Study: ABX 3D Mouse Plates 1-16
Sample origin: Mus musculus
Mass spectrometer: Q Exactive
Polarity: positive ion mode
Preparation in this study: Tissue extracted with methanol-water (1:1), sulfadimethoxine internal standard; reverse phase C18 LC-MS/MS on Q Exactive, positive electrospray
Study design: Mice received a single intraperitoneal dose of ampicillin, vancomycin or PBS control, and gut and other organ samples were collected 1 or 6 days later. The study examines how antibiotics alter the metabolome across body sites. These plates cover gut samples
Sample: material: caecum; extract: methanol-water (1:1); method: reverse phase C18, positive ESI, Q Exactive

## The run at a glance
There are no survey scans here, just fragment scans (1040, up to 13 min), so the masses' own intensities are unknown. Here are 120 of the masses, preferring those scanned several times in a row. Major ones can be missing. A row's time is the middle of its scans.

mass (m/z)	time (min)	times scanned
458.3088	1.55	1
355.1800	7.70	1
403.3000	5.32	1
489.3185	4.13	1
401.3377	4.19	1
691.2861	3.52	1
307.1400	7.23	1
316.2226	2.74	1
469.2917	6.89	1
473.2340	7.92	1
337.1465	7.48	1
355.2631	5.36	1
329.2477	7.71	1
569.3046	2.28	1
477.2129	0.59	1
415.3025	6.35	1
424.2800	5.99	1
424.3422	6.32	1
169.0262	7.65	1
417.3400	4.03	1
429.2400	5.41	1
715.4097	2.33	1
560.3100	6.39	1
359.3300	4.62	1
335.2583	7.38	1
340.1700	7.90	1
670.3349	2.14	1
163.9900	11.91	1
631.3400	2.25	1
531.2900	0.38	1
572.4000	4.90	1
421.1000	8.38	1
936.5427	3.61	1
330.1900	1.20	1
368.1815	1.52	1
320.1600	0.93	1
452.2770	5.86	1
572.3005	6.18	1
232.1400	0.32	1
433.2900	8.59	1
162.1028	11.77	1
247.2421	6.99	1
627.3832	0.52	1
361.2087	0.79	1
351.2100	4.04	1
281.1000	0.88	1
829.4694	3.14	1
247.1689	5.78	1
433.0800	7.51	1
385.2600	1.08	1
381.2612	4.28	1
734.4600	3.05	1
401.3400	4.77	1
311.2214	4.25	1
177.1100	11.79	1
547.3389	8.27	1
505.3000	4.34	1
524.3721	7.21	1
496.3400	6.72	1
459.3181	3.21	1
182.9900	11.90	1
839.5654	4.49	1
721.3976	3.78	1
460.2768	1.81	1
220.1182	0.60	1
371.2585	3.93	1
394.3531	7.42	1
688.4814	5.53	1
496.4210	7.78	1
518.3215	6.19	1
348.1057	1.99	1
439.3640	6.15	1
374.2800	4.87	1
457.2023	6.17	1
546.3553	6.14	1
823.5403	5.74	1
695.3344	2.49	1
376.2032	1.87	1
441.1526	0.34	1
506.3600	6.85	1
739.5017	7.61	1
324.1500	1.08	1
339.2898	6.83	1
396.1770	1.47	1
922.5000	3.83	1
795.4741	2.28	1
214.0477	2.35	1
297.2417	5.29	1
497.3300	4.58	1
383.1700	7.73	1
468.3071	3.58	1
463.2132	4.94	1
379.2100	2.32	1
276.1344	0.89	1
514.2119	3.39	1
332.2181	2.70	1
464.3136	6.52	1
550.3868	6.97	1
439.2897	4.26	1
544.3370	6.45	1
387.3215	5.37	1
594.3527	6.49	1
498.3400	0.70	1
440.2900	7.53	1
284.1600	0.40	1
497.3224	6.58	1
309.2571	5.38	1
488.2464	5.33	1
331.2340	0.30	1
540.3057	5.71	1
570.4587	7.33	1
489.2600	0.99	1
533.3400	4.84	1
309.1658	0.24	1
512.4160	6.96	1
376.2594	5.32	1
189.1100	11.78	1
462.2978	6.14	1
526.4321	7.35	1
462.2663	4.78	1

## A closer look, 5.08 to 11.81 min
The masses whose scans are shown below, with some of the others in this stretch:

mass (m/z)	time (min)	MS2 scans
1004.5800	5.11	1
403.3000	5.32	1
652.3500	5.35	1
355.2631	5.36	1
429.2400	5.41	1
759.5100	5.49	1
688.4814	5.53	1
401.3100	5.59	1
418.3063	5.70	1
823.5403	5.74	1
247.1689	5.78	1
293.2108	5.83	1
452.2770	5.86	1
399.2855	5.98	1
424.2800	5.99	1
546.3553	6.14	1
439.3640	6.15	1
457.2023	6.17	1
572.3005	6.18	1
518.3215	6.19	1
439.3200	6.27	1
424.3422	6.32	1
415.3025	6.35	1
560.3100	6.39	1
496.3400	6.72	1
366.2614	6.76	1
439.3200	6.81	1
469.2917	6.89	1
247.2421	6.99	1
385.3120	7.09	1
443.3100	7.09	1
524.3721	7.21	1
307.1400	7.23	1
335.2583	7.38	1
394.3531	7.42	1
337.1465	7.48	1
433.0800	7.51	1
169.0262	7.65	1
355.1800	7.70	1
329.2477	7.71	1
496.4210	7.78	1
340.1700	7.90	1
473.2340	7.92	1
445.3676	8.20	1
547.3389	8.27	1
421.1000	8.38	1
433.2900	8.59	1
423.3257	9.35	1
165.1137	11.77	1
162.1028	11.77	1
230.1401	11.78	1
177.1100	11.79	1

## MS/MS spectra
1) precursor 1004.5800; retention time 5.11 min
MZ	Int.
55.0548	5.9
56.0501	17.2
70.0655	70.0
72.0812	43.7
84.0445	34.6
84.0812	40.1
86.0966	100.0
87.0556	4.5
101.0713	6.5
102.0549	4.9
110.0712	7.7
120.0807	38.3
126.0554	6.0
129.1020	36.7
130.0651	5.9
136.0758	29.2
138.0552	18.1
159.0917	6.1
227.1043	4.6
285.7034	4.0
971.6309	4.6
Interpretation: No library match. Formula: undetermined. Low-mass fragments fit 159.0917 C10H11N2+, 138.0552 C7H8NO2+, 136.0758 C8H10NO+, 130.0651 C9H8N+, 126.0554 C6H8NO2+, 120.0807 C8H10N+, 110.0712 C5H8N3+, 101.0713 C4H9N2O+, 86.0966 C5H12N+, 84.0812 C5H10N+, 84.0445 C4H6NO+, 72.0812 C4H10N+, 70.0655 C4H8N+, 56.0501 C3H6N+, 55.0548 C4H7+.

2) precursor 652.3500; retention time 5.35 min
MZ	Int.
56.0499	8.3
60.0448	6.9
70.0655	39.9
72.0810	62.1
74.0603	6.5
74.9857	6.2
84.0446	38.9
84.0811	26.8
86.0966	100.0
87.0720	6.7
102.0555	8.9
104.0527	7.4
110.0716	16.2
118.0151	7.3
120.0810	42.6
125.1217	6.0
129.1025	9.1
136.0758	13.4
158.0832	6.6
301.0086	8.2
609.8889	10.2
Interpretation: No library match. Formula: undetermined. Low-mass fragments fit 136.0758 C8H10NO+, 129.1025 C6H13N2O+, 120.0810 C8H10N+, 110.0716 C5H8N3+, 102.0555 C4H8NO2+, 86.0966 C5H12N+, 84.0811 C5H10N+, 84.0446 C4H6NO+, 74.0603 C3H8NO+, 72.0810 C4H10N+, 70.0655 C4H8N+, 60.0448 C2H6NO+, 56.0499 C3H6N+.

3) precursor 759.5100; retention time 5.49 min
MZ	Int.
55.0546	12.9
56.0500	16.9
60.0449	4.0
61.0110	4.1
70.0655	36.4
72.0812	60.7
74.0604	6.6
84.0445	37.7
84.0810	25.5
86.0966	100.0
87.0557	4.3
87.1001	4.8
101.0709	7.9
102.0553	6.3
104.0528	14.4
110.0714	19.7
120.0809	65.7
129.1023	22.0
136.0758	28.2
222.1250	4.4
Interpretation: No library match. Formula candidates: C50H67N2O4+, score 0.10. Low-mass fragments fit 136.0758 C8H10NO+, 129.1023 C6H13N2O+, 120.0809 C8H10N+, 110.0714 C5H8N3+, 102.0553 C4H8NO2+, 101.0709 C4H9N2O+, 86.0966 C5H12N+, 84.0810 C5H10N+, 84.0445 C4H6NO+, 74.0604 C3H8NO+, 72.0812 C4H10N+, 70.0655 C4H8N+, 56.0500 C3H6N+, 55.0546 C4H7+.

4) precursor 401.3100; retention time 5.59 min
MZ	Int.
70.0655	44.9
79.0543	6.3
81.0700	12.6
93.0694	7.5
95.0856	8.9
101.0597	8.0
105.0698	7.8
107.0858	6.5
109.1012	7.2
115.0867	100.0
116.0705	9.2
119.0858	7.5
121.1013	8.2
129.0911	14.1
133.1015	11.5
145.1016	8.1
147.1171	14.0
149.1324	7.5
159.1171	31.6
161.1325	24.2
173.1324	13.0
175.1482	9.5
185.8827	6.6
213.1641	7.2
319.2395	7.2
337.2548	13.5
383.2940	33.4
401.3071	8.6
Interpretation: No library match. Formula: undetermined. Low-mass fragments fit 173.1324 C13H17+, 161.1325 C12H17+, 159.1171 C12H15+, 149.1324 C11H17+, 147.1171 C11H15+, 145.1016 C11H13+, 133.1015 C10H13+, 129.0911 C7H13O2+, 121.1013 C9H13+, 119.0858 C9H11+, 116.0705 C5H10NO2+, 115.0867 C5H11N2O+, 109.1012 C8H13+, 107.0858 C8H11+, 105.0698 C8H9+, 101.0597 C5H9O2+, 95.0856 C7H11+, 93.0694 C7H9+, 81.0700 C6H9+, 79.0543 C6H7+, 70.0655 C4H8N+.

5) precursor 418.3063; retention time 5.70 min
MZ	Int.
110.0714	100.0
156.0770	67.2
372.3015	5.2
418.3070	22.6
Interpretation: Ion C24H40N3O3+, likely [M+H]+ of C24H39N3O3; structure open. (p = 0.99). Likely class: Carboxylic acids and derivatives.
Peak formulas, by exact mass:
- 418.3070 precursor
- 372.3015 C23H38N3O+ (loss of CH2O2)
- 156.0770 C6H10N3O2+
- 110.0714 C5H8N3+

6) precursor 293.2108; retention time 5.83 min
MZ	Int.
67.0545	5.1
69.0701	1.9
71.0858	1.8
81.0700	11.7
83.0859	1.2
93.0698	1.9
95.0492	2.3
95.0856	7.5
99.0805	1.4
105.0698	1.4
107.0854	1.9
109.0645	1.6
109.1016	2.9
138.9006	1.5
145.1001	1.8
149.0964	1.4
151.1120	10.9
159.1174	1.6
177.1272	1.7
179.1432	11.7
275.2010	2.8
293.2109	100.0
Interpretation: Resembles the [M+H-H2O]+ spectrum of FA 18:3;O (m/z 277.2162); the precursor differs by +O. That gives C18H29O3+. Treat the relationship as a lead only.
Peak formulas, by exact mass:
- 293.2109 precursor
- 275.2010 C18H27O2+ (loss of H2O)
- 179.1432 C12H19O+
- 177.1272 C12H17O+
- 159.1174 C12H15+
- 151.1120 C10H15O+
- 149.0964 C10H13O+
- 109.1016 C8H13+
- 109.0645 C7H9O+
- 107.0854 C8H11+
- 105.0698 C8H9+
- 99.0805 C6H11O+
- 95.0856 C7H11+
- 95.0492 C6H7O+
- 93.0698 C7H9+
- 83.0859 C6H11+
- 81.0700 C6H9+
- 71.0858 C5H11+
- 69.0701 C5H9+
- 67.0545 C5H7+

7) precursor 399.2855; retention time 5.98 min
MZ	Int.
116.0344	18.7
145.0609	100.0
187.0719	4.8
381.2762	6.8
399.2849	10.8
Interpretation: The ion is C21H39N2O5+. (p = 0.92).
Peak formulas, by exact mass:
- 399.2849 precursor
- 381.2762 C21H37N2O4+ (loss of H2O)
- 187.0719 C7H11N2O4+
- 145.0609 C5H9N2O3+
- 116.0344 C4H6NO3+

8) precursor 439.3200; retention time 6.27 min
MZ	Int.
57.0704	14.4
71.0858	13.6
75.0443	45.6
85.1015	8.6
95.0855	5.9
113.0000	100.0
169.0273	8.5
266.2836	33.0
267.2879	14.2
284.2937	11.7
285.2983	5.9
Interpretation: Ion C22H48O6P+, likely [M+H]+ of C22H47O6P; structure open. (p = 0.93).
Peak formulas, by exact mass:
- 169.0273 C4H10O5P+
- 113.0000 CH6O4P+
- 95.0855 C7H11+
- 85.1015 C6H13+
- 75.0443 C3H7O2+
- 71.0858 C5H11+
- 57.0704 C4H9+
Chance of each structure for C22H47O6P [M+H]+:
- mLPA(O-18:0), CCCCCCCCCCCCCCCCCCOCC(O)COP(=O)(O)OC (0.58)
- none of these (0.42)

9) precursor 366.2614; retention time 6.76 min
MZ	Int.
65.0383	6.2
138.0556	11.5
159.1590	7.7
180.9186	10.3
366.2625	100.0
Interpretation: The ion is C19H37NNaO4+. Another ion of the same compound would help confirm this.

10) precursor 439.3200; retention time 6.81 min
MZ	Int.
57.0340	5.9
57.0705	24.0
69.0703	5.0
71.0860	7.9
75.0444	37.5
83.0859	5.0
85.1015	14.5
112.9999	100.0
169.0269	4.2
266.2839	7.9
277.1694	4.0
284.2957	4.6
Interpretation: Ion C22H48O6P+, likely [M+H]+ of C22H47O6P; structure open. (p = 0.97).
Peak formulas, by exact mass:
- 169.0269 C4H10O5P+
- 112.9999 CH6O4P+
- 85.1015 C6H13+
- 83.0859 C6H11+
- 75.0444 C3H7O2+
- 71.0860 C5H11+
- 69.0703 C5H9+
- 57.0705 C4H9+
- 57.0340 C3H5O+
Chance of each structure for C22H47O6P [M+H]+:
- mLPA(O-18:0), CCCCCCCCCCCCCCCCCCOCC(O)COP(=O)(O)OC (0.60)
- none of these (0.40)

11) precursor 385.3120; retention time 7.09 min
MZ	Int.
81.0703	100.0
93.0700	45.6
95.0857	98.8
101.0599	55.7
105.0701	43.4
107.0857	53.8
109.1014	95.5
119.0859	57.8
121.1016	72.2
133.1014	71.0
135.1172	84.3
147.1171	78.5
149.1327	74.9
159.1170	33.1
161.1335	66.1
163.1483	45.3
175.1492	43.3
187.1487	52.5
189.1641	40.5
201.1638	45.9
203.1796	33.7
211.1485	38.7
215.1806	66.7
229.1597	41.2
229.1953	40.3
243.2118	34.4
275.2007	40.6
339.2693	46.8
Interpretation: The ion is C26H41O2+. (p = 1.00). Likely class: Steroids and steroid derivatives.
Peak formulas, by exact mass:
- 339.2693 C24H35O+ (loss of C2H6O)
- 275.2007 C18H27O2+
- 243.2118 C18H27+
- 229.1953 C17H25+
- 229.1597 C16H21O+
- 215.1806 C16H23+
- 211.1485 C16H19+
- 203.1796 C15H23+
- 201.1638 C15H21+
- 189.1641 C14H21+
- 187.1487 C14H19+
- 175.1492 C13H19+
- 163.1483 C12H19+
- 161.1335 C12H17+
- 159.1170 C12H15+
- 149.1327 C11H17+
- 147.1171 C11H15+
- 135.1172 C10H15+
- 133.1014 C10H13+
- 121.1016 C9H13+
- 119.0859 C9H11+
- 109.1014 C8H13+
- 107.0857 C8H11+
- 105.0701 C8H9+
- 101.0599 C5H9O2+
- 95.0857 C7H11+
- 93.0700 C7H9+
- 81.0703 C6H9+

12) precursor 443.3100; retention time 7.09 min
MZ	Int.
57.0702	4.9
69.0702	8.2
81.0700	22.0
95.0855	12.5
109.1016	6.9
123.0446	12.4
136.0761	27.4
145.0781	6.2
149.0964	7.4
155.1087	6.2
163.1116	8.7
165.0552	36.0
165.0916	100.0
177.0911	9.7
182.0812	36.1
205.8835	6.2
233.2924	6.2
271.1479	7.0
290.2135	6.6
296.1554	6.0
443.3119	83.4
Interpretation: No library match. Formula: undetermined. Low-mass fragments fit 165.0916 C10H13O2+, 149.0964 C10H13O+, 136.0761 C8H10NO+, 123.0446 C7H7O2+, 109.1016 C8H13+, 95.0855 C7H11+, 81.0700 C6H9+, 69.0702 C5H9+.

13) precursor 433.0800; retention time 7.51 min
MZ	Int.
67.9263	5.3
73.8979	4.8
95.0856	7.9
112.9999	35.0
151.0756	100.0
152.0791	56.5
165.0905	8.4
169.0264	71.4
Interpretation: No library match. Formula candidates: C20H18ClN2O7+, score 0.23. Low-mass fragments fit 95.0856 C7H11+.

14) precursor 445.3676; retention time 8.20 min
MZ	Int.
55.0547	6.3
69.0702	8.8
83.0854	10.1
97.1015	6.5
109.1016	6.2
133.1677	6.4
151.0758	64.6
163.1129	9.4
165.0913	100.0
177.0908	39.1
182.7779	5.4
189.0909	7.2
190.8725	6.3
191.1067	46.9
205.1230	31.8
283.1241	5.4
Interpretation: Ion formula probably C29H49O3+. (p = 0.78).
Peak formulas, by exact mass:
- 205.1230 C13H17O2+
- 191.1067 C12H15O2+
- 189.0909 C12H13O2+
- 177.0908 C11H13O2+
- 165.0913 C10H13O2+
- 163.1129 C11H15O+
- 151.0758 C9H11O2+
- 109.1016 C8H13+
- 97.1015 C7H13+
- 83.0854 C6H11+
- 69.0702 C5H9+
- 55.0547 C4H7+

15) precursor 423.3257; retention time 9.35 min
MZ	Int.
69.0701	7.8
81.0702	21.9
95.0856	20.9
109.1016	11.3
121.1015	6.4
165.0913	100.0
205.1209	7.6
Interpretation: The ion is C29H43O2+. (p = 1.00).
Peak formulas, by exact mass:
- 165.0913 C10H13O2+
- 121.1015 C9H13+
- 109.1016 C8H13+
- 95.0856 C7H11+
- 81.0702 C6H9+
- 69.0701 C5H9+

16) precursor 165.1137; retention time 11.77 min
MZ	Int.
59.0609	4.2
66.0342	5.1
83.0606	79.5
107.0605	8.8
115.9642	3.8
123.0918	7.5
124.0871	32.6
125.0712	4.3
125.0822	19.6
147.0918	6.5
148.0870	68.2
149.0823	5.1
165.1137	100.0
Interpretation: The ion is C8H13N4+. (p = 1.00).
Peak formulas, by exact mass:
- 165.1137 precursor
- 149.0823 C7H9N4+ (loss of CH4)
- 148.0870 C8H10N3+ (loss of NH3)
- 125.0822 C5H9N4+ (loss of C3H4)
- 124.0871 C6H10N3+ (loss of C2H3N)
- 123.0918 C7H11N2+ (loss of CH2N2)
- 107.0605 C6H7N2+ (loss of C2H6N2)
- 83.0606 C4H7N2+ (loss of C4H6N2)
- 66.0342 C4H4N+ (loss of C4H9N3)
- 59.0609 C2H7N2+

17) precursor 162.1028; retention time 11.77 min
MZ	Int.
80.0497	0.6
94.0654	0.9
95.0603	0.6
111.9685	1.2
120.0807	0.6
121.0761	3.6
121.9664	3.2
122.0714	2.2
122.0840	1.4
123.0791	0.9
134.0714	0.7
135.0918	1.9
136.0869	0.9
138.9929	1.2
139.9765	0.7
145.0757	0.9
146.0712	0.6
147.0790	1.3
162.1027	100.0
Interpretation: The ion is C9H12N3+. (p = 0.93).
Peak formulas, by exact mass:
- 162.1027 precursor
- 147.0790 C8H9N3+•
- 146.0712 C8H8N3+ (loss of CH4)
- 145.0757 C9H9N2+ (loss of NH3)
- 136.0869 C7H10N3+ (loss of C2H2)
- 135.0918 C8H11N2+ (loss of HCN)
- 134.0714 C7H8N3+ (loss of C2H4)
- 123.0791 C6H9N3+•
- 122.0840 C7H10N2+•
- 122.0714 C6H8N3+ (loss of C3H4)
- 121.0761 C7H9N2+ (loss of C2H3N)
- 120.0807 C8H10N+ (loss of CH2N2)
- 95.0603 C5H7N2+ (loss of C4H5N)
- 94.0654 C6H8N+ (loss of C3H4N2)
- 80.0497 C5H6N+ (loss of C4H6N2)

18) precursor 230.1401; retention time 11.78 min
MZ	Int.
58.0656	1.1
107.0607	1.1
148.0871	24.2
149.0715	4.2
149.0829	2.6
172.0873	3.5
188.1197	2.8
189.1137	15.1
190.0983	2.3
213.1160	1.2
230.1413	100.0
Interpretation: The ion is C12H16N5+. (p = 1.00).
Peak formulas, by exact mass:
- 230.1413 precursor
- 189.1137 C10H13N4+ (loss of C2H3N)
- 172.0873 C10H10N3+ (loss of C2H6N2)
- 149.0829 C7H9N4+ (loss of C5H7N)
- 148.0871 C8H10N3+ (loss of C4H6N2)
- 107.0607 C6H7N2+
- 58.0656 C3H8N+

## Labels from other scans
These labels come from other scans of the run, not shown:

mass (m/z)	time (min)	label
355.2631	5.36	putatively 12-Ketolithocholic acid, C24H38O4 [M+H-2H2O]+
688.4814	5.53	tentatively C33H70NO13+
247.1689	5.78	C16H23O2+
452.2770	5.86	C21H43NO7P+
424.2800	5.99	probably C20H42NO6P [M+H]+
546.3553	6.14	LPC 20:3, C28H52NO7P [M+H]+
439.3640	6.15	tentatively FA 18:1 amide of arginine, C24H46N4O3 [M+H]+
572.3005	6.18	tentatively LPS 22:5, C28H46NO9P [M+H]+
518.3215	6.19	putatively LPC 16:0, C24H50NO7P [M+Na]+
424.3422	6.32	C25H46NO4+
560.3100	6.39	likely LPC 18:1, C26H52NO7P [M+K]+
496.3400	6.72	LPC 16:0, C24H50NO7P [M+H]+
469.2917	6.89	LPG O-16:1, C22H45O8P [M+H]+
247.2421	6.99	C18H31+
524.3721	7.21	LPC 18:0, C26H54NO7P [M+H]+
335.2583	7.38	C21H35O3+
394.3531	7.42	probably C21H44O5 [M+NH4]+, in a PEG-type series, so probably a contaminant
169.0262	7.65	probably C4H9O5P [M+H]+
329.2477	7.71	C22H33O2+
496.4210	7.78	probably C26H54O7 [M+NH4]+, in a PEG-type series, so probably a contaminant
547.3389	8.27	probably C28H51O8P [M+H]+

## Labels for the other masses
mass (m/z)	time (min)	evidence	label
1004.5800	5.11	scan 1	unlabelled
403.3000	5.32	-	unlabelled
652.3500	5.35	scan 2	unlabelled
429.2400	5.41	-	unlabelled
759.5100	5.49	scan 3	unlabelled
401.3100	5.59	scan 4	unlabelled
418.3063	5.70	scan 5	probably C24H39N3O3 [M+H]+
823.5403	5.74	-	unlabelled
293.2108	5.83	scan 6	C18H29O3+
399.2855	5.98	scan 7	C21H39N2O5+
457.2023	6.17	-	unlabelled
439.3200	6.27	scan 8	probably C22H47O6P [M+H]+
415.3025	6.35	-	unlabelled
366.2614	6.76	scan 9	probably C19H37NNaO4+
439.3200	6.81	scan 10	probably C22H47O6P [M+H]+
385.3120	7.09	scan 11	C26H41O2+
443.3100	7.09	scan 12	unlabelled
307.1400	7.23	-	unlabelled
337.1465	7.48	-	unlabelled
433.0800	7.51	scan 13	unlabelled
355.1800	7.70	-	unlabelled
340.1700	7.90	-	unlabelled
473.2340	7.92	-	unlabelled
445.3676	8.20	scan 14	tentatively C29H49O3+
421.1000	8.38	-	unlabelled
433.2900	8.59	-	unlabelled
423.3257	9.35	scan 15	C29H43O2+
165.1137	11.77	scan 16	C8H13N4+
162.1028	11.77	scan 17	C9H12N3+
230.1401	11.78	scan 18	C12H16N5+
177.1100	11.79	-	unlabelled